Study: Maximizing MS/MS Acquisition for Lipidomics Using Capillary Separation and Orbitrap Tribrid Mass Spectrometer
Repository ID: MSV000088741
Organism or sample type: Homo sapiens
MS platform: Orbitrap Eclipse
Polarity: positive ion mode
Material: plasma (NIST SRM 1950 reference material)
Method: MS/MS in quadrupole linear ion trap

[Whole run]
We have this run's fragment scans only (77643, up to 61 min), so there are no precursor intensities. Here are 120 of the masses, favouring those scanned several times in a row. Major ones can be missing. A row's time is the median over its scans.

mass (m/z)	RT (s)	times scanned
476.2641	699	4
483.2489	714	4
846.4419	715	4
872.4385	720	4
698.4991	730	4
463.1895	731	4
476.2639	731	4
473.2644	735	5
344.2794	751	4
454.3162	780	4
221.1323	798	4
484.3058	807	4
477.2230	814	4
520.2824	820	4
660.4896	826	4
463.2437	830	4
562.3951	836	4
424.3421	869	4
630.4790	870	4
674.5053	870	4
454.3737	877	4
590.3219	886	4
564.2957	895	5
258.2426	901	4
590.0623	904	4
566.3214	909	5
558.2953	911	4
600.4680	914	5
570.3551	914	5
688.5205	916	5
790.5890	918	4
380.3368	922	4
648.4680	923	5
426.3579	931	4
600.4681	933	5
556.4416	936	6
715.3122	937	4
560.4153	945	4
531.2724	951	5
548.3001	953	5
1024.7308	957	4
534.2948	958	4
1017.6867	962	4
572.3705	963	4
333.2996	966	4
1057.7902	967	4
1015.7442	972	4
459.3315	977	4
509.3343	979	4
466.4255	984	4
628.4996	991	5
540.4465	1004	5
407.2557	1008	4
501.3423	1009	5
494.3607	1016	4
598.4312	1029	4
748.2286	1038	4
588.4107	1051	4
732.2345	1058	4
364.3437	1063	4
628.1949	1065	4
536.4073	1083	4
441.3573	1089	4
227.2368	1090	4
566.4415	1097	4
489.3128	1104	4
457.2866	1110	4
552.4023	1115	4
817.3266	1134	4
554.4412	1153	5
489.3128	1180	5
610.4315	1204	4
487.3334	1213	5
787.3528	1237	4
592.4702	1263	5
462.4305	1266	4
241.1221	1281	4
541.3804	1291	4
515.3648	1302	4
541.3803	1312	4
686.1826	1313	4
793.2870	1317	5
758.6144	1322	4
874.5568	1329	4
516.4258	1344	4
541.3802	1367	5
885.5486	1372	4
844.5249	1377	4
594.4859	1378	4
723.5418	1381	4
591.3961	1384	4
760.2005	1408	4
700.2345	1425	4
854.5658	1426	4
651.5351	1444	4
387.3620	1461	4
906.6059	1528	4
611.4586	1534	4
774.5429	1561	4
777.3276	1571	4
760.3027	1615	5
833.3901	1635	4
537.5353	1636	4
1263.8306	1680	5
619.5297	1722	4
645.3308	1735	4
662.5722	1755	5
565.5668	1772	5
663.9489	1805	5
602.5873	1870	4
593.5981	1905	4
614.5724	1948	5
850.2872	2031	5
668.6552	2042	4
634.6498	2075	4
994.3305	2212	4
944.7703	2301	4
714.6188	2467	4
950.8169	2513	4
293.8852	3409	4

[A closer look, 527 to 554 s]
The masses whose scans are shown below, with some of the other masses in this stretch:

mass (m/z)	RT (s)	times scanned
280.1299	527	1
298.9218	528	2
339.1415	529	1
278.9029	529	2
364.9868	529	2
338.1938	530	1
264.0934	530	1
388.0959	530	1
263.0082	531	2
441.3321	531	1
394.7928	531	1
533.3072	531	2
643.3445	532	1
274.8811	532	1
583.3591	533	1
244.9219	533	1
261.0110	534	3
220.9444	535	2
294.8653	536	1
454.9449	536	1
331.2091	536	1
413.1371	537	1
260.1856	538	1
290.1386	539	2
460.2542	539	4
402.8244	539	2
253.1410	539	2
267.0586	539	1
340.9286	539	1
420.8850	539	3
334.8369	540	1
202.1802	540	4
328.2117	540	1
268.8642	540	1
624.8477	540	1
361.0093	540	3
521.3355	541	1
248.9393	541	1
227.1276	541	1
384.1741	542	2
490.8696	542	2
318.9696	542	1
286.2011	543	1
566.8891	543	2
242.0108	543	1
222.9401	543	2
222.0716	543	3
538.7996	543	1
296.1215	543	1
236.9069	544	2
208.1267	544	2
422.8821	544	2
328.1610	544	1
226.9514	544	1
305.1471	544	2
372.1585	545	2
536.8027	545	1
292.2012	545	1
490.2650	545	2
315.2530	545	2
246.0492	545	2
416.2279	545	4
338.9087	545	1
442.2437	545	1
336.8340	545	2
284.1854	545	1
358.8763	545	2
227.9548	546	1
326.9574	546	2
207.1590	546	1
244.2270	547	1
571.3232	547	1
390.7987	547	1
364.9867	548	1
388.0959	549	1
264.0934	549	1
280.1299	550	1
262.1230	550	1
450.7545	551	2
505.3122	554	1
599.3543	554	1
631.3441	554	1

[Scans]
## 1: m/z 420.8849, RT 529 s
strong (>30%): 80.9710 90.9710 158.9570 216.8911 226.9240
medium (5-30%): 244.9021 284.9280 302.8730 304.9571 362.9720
Reads as inorganic or metal-containing ion.

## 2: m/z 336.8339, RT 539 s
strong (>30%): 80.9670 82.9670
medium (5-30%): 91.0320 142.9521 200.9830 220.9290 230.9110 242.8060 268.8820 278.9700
Reads as inorganic or metal-containing ion.

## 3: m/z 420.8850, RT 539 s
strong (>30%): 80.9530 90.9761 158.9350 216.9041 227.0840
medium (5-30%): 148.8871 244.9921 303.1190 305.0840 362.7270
Reads as inorganic or metal-containing ion.

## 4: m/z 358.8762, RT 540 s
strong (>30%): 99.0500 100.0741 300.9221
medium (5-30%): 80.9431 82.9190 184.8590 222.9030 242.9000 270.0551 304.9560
Formula: undetermined. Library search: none.

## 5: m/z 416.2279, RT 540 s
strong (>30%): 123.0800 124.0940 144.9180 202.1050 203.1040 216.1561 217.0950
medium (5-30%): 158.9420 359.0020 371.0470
Composition C20H34NO8+; not identified further. A better scan would help confirm this. Some main peaks are unassigned, so the spectrum may be mixed.

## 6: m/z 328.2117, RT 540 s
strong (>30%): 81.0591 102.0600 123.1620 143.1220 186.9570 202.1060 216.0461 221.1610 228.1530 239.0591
Best ion formula, uncertain: C17H30NO5+. Some main peaks are unassigned, so the spectrum may be mixed.

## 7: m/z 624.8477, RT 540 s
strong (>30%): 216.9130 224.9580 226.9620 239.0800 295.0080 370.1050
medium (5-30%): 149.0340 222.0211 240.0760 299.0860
Reads as inorganic or metal-containing ion.

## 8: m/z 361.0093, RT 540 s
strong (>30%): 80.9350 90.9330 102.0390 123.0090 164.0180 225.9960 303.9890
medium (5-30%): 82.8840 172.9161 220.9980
Reads as inorganic or metal-containing ion. A better scan would help confirm this.

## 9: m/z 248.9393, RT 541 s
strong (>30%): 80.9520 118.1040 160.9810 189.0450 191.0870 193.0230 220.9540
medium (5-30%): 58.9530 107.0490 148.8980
Formula: undetermined. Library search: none.

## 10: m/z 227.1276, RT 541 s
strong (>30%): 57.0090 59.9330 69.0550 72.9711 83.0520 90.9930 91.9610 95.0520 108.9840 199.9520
Composition C12H19O4+; not identified further. A better scan would help confirm this. Some main peaks are unassigned, so the spectrum may be mixed.

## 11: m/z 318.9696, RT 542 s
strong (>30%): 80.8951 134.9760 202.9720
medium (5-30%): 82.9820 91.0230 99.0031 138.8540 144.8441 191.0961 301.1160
Reads as inorganic or metal-containing ion. A better scan would help confirm this.

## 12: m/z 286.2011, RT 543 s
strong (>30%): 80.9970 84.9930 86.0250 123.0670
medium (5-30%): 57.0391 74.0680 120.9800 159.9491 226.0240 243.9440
Formula: undetermined. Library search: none.

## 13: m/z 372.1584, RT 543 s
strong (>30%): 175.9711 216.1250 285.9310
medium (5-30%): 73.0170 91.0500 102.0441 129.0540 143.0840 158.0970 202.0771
Composition C19H23ClN5O+; not identified further. A better scan would help confirm this.

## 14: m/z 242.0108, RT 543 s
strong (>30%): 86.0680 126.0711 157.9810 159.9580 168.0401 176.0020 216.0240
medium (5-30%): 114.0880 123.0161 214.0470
Formula: undetermined. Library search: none.

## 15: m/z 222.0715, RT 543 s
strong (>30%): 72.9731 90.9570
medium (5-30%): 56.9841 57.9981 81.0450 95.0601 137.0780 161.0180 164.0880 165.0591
Formula: undetermined. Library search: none.

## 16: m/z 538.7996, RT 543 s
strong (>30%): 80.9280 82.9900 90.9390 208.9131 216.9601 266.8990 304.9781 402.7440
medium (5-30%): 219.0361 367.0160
Reads as inorganic or metal-containing ion.

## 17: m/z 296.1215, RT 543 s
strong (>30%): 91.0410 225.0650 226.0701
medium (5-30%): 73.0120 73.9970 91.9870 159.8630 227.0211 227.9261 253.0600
Best ion formula, uncertain: C17H18N3S+. A better scan would help confirm this.

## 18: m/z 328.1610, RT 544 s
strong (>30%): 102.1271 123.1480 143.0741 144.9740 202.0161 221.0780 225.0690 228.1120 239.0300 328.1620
Formula: undetermined. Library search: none.

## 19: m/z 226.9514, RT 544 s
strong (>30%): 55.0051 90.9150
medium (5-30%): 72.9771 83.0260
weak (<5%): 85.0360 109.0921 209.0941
Reads as salt cluster ion. A better scan would help confirm this.

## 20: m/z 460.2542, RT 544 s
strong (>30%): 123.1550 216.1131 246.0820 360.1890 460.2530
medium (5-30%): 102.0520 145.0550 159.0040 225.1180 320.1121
Best ion formula, uncertain: C22H38NO9+. A better scan would help confirm this.

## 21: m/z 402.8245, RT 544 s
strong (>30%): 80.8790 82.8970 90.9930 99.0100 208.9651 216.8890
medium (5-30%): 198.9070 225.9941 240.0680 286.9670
Reads as inorganic or metal-containing ion. A better scan would help confirm this.

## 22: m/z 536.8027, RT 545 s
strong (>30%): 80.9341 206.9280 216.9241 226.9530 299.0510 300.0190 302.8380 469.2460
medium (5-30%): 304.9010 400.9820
Reads as inorganic or metal-containing ion.

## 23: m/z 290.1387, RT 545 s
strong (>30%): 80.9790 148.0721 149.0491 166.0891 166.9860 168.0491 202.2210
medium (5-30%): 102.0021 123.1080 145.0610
Best ion formula, uncertain: C16H20NO4+. Some main peaks are unassigned, so the spectrum may be mixed.

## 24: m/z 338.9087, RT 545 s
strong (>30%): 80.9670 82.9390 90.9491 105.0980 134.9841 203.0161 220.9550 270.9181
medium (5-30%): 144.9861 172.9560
Reads as inorganic or metal-containing ion.

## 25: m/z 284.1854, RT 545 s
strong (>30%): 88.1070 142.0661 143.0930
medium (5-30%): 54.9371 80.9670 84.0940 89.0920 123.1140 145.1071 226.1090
Best ion formula, uncertain: C15H26NO4+.

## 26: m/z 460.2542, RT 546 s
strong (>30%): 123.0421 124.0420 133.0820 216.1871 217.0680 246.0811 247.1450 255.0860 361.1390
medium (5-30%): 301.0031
Best ion formula, uncertain: C22H38NO9+. A better scan would help confirm this. Some main peaks are unassigned, so the spectrum may be mixed.

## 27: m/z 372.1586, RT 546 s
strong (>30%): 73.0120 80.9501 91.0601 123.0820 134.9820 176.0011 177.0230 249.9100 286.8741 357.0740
Composition C19H23ClN5O+; not identified further. A better scan would help confirm this. Some main peaks are unassigned, so the spectrum may be mixed.

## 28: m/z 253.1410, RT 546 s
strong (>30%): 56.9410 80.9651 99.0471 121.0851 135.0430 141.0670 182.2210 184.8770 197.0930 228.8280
Best ion formula, uncertain: C12H22NaO4+.

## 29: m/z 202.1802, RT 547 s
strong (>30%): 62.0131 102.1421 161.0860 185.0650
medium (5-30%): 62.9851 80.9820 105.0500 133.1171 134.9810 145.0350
Best ion formula, uncertain: C11H24NO2+. Some main peaks are unassigned, so the spectrum may be mixed.

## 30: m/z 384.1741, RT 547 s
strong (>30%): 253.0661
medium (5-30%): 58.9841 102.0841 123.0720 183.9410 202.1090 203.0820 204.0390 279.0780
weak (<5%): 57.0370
Best ion formula, uncertain: C21H26N3O2S+.

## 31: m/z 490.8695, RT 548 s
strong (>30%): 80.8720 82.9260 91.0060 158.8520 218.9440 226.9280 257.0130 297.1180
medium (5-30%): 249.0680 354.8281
Reads as inorganic or metal-containing ion.

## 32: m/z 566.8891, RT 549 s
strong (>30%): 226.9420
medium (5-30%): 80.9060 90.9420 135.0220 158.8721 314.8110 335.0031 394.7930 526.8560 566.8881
Reads as salt cluster ion.

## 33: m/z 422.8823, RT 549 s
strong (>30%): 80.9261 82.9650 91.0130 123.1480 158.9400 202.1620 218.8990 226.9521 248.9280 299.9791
Reads as inorganic or metal-containing ion.

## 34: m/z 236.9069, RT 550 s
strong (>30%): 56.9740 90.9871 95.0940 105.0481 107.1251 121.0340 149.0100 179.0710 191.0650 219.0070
Formula: undetermined. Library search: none.

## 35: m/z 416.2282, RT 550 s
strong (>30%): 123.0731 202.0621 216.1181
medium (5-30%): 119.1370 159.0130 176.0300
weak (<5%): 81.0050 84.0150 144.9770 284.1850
Composition C20H34NO8+; not identified further. A better scan would help confirm this. Some main peaks are unassigned, so the spectrum may be mixed.

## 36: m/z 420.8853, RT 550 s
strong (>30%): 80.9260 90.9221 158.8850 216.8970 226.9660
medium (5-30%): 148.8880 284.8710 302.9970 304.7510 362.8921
Reads as inorganic or metal-containing ion.

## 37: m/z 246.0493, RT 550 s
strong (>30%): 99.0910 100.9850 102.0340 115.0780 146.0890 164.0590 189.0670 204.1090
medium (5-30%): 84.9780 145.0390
Formula: undetermined. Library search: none.

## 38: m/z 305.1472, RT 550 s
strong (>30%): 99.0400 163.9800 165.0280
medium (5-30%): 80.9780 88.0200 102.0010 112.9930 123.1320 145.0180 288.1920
Composition C14H22N2NaO4+; not identified further. A better scan would help confirm this. Some main peaks are unassigned, so the spectrum may be mixed.

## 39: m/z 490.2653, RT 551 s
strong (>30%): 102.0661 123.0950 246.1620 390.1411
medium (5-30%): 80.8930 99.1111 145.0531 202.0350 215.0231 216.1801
Formula: undetermined. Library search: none.

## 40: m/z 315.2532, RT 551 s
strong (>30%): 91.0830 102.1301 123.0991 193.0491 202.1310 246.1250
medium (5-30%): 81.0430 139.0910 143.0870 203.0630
Best ion formula, uncertain: C18H35O4+. A better scan would help confirm this. Some main peaks are unassigned, so the spectrum may be mixed.

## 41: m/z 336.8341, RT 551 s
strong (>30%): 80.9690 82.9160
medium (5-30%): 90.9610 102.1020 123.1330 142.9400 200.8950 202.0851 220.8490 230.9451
Reads as inorganic or metal-containing ion.

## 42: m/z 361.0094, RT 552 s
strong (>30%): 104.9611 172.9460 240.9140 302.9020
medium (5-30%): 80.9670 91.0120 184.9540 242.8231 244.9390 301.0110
Reads as inorganic or metal-containing ion. A better scan would help confirm this.

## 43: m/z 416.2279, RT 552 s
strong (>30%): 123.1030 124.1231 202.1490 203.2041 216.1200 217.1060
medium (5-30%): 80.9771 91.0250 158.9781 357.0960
Composition C20H34NO8+; not identified further. A better scan would help confirm this. Some main peaks are unassigned, so the spectrum may be mixed.

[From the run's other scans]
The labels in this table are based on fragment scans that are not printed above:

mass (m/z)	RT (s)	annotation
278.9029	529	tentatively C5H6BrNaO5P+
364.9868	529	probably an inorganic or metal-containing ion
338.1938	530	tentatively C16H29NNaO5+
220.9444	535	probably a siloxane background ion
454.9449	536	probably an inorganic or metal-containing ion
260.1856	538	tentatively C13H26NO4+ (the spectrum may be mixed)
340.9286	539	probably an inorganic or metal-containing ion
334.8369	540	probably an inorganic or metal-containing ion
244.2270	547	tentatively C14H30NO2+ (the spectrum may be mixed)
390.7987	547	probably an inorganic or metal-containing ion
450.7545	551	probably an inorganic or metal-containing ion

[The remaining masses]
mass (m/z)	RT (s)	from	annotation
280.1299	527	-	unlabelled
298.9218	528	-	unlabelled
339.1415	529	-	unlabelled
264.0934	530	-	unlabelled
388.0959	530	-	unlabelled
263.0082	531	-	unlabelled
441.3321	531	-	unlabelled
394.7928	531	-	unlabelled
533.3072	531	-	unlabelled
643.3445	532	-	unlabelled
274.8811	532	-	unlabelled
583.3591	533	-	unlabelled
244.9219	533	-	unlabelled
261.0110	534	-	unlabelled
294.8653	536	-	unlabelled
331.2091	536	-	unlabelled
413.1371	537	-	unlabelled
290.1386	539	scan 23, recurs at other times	tentatively C16H20NO4+ (the spectrum may be mixed) (perhaps background, or a peak's tail)
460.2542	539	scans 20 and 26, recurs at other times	tentatively C22H38NO9+ (perhaps background, or a peak's tail)
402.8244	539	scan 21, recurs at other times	probably an inorganic or metal-containing ion (perhaps background, or a peak's tail)
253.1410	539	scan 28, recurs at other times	tentatively C12H22NaO4+ (perhaps background, or a peak's tail)
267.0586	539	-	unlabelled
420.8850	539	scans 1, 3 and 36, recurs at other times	probably an inorganic or metal-containing ion (perhaps background, or a peak's tail)
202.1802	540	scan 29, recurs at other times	tentatively C11H24NO2+ (the spectrum may be mixed) (perhaps background, or a peak's tail)
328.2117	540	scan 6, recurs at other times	tentatively C17H30NO5+ (the spectrum may be mixed) (perhaps background, or a peak's tail)
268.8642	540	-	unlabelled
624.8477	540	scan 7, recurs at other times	probably an inorganic or metal-containing ion (perhaps background, or a peak's tail)
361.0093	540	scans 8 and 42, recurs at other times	probably an inorganic or metal-containing ion (perhaps background, or a peak's tail)
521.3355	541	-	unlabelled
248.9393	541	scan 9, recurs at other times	unlabelled (perhaps background, or a peak's tail)
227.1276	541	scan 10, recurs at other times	probably C12H19O4+ (the spectrum may be mixed) (perhaps background, or a peak's tail)
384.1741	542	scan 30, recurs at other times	tentatively C21H26N3O2S+ (perhaps background, or a peak's tail)
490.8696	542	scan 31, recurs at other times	probably an inorganic or metal-containing ion (perhaps background, or a peak's tail)
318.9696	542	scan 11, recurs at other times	probably an inorganic or metal-containing ion (perhaps background, or a peak's tail)
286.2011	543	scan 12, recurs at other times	unlabelled (perhaps background, or a peak's tail)
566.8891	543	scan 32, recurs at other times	probably a salt cluster ion (perhaps background, or a peak's tail)
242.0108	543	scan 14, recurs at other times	unlabelled (perhaps background, or a peak's tail)
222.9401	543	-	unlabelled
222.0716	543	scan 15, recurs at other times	unlabelled (perhaps background, or a peak's tail)
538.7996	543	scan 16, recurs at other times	probably an inorganic or metal-containing ion (perhaps background, or a peak's tail)
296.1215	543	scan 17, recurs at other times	tentatively C17H18N3S+ (perhaps background, or a peak's tail)
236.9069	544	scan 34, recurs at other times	unlabelled (perhaps background, or a peak's tail)
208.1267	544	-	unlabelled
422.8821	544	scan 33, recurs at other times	probably an inorganic or metal-containing ion (perhaps background, or a peak's tail)
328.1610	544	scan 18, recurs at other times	unlabelled (perhaps background, or a peak's tail)
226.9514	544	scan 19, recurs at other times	probably a salt cluster ion (perhaps background, or a peak's tail)
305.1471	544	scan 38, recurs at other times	probably C14H22N2NaO4+ (the spectrum may be mixed) (perhaps background, or a peak's tail)
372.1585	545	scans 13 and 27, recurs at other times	probably C19H23ClN5O+ (perhaps background, or a peak's tail)
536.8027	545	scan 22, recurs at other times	probably an inorganic or metal-containing ion (perhaps background, or a peak's tail)
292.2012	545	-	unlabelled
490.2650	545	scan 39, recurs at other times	unlabelled (perhaps background, or a peak's tail)
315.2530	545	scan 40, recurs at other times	tentatively C18H35O4+ (the spectrum may be mixed) (perhaps background, or a peak's tail)
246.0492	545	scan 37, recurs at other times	unlabelled (perhaps background, or a peak's tail)
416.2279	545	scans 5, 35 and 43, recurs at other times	probably C20H34NO8+ (the spectrum may be mixed) (perhaps background, or a peak's tail)
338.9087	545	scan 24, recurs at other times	probably an inorganic or metal-containing ion (perhaps background, or a peak's tail)
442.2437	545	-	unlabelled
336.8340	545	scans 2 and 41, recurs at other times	probably an inorganic or metal-containing ion (perhaps background, or a peak's tail)
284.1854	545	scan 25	tentatively C15H26NO4+
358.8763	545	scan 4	unlabelled
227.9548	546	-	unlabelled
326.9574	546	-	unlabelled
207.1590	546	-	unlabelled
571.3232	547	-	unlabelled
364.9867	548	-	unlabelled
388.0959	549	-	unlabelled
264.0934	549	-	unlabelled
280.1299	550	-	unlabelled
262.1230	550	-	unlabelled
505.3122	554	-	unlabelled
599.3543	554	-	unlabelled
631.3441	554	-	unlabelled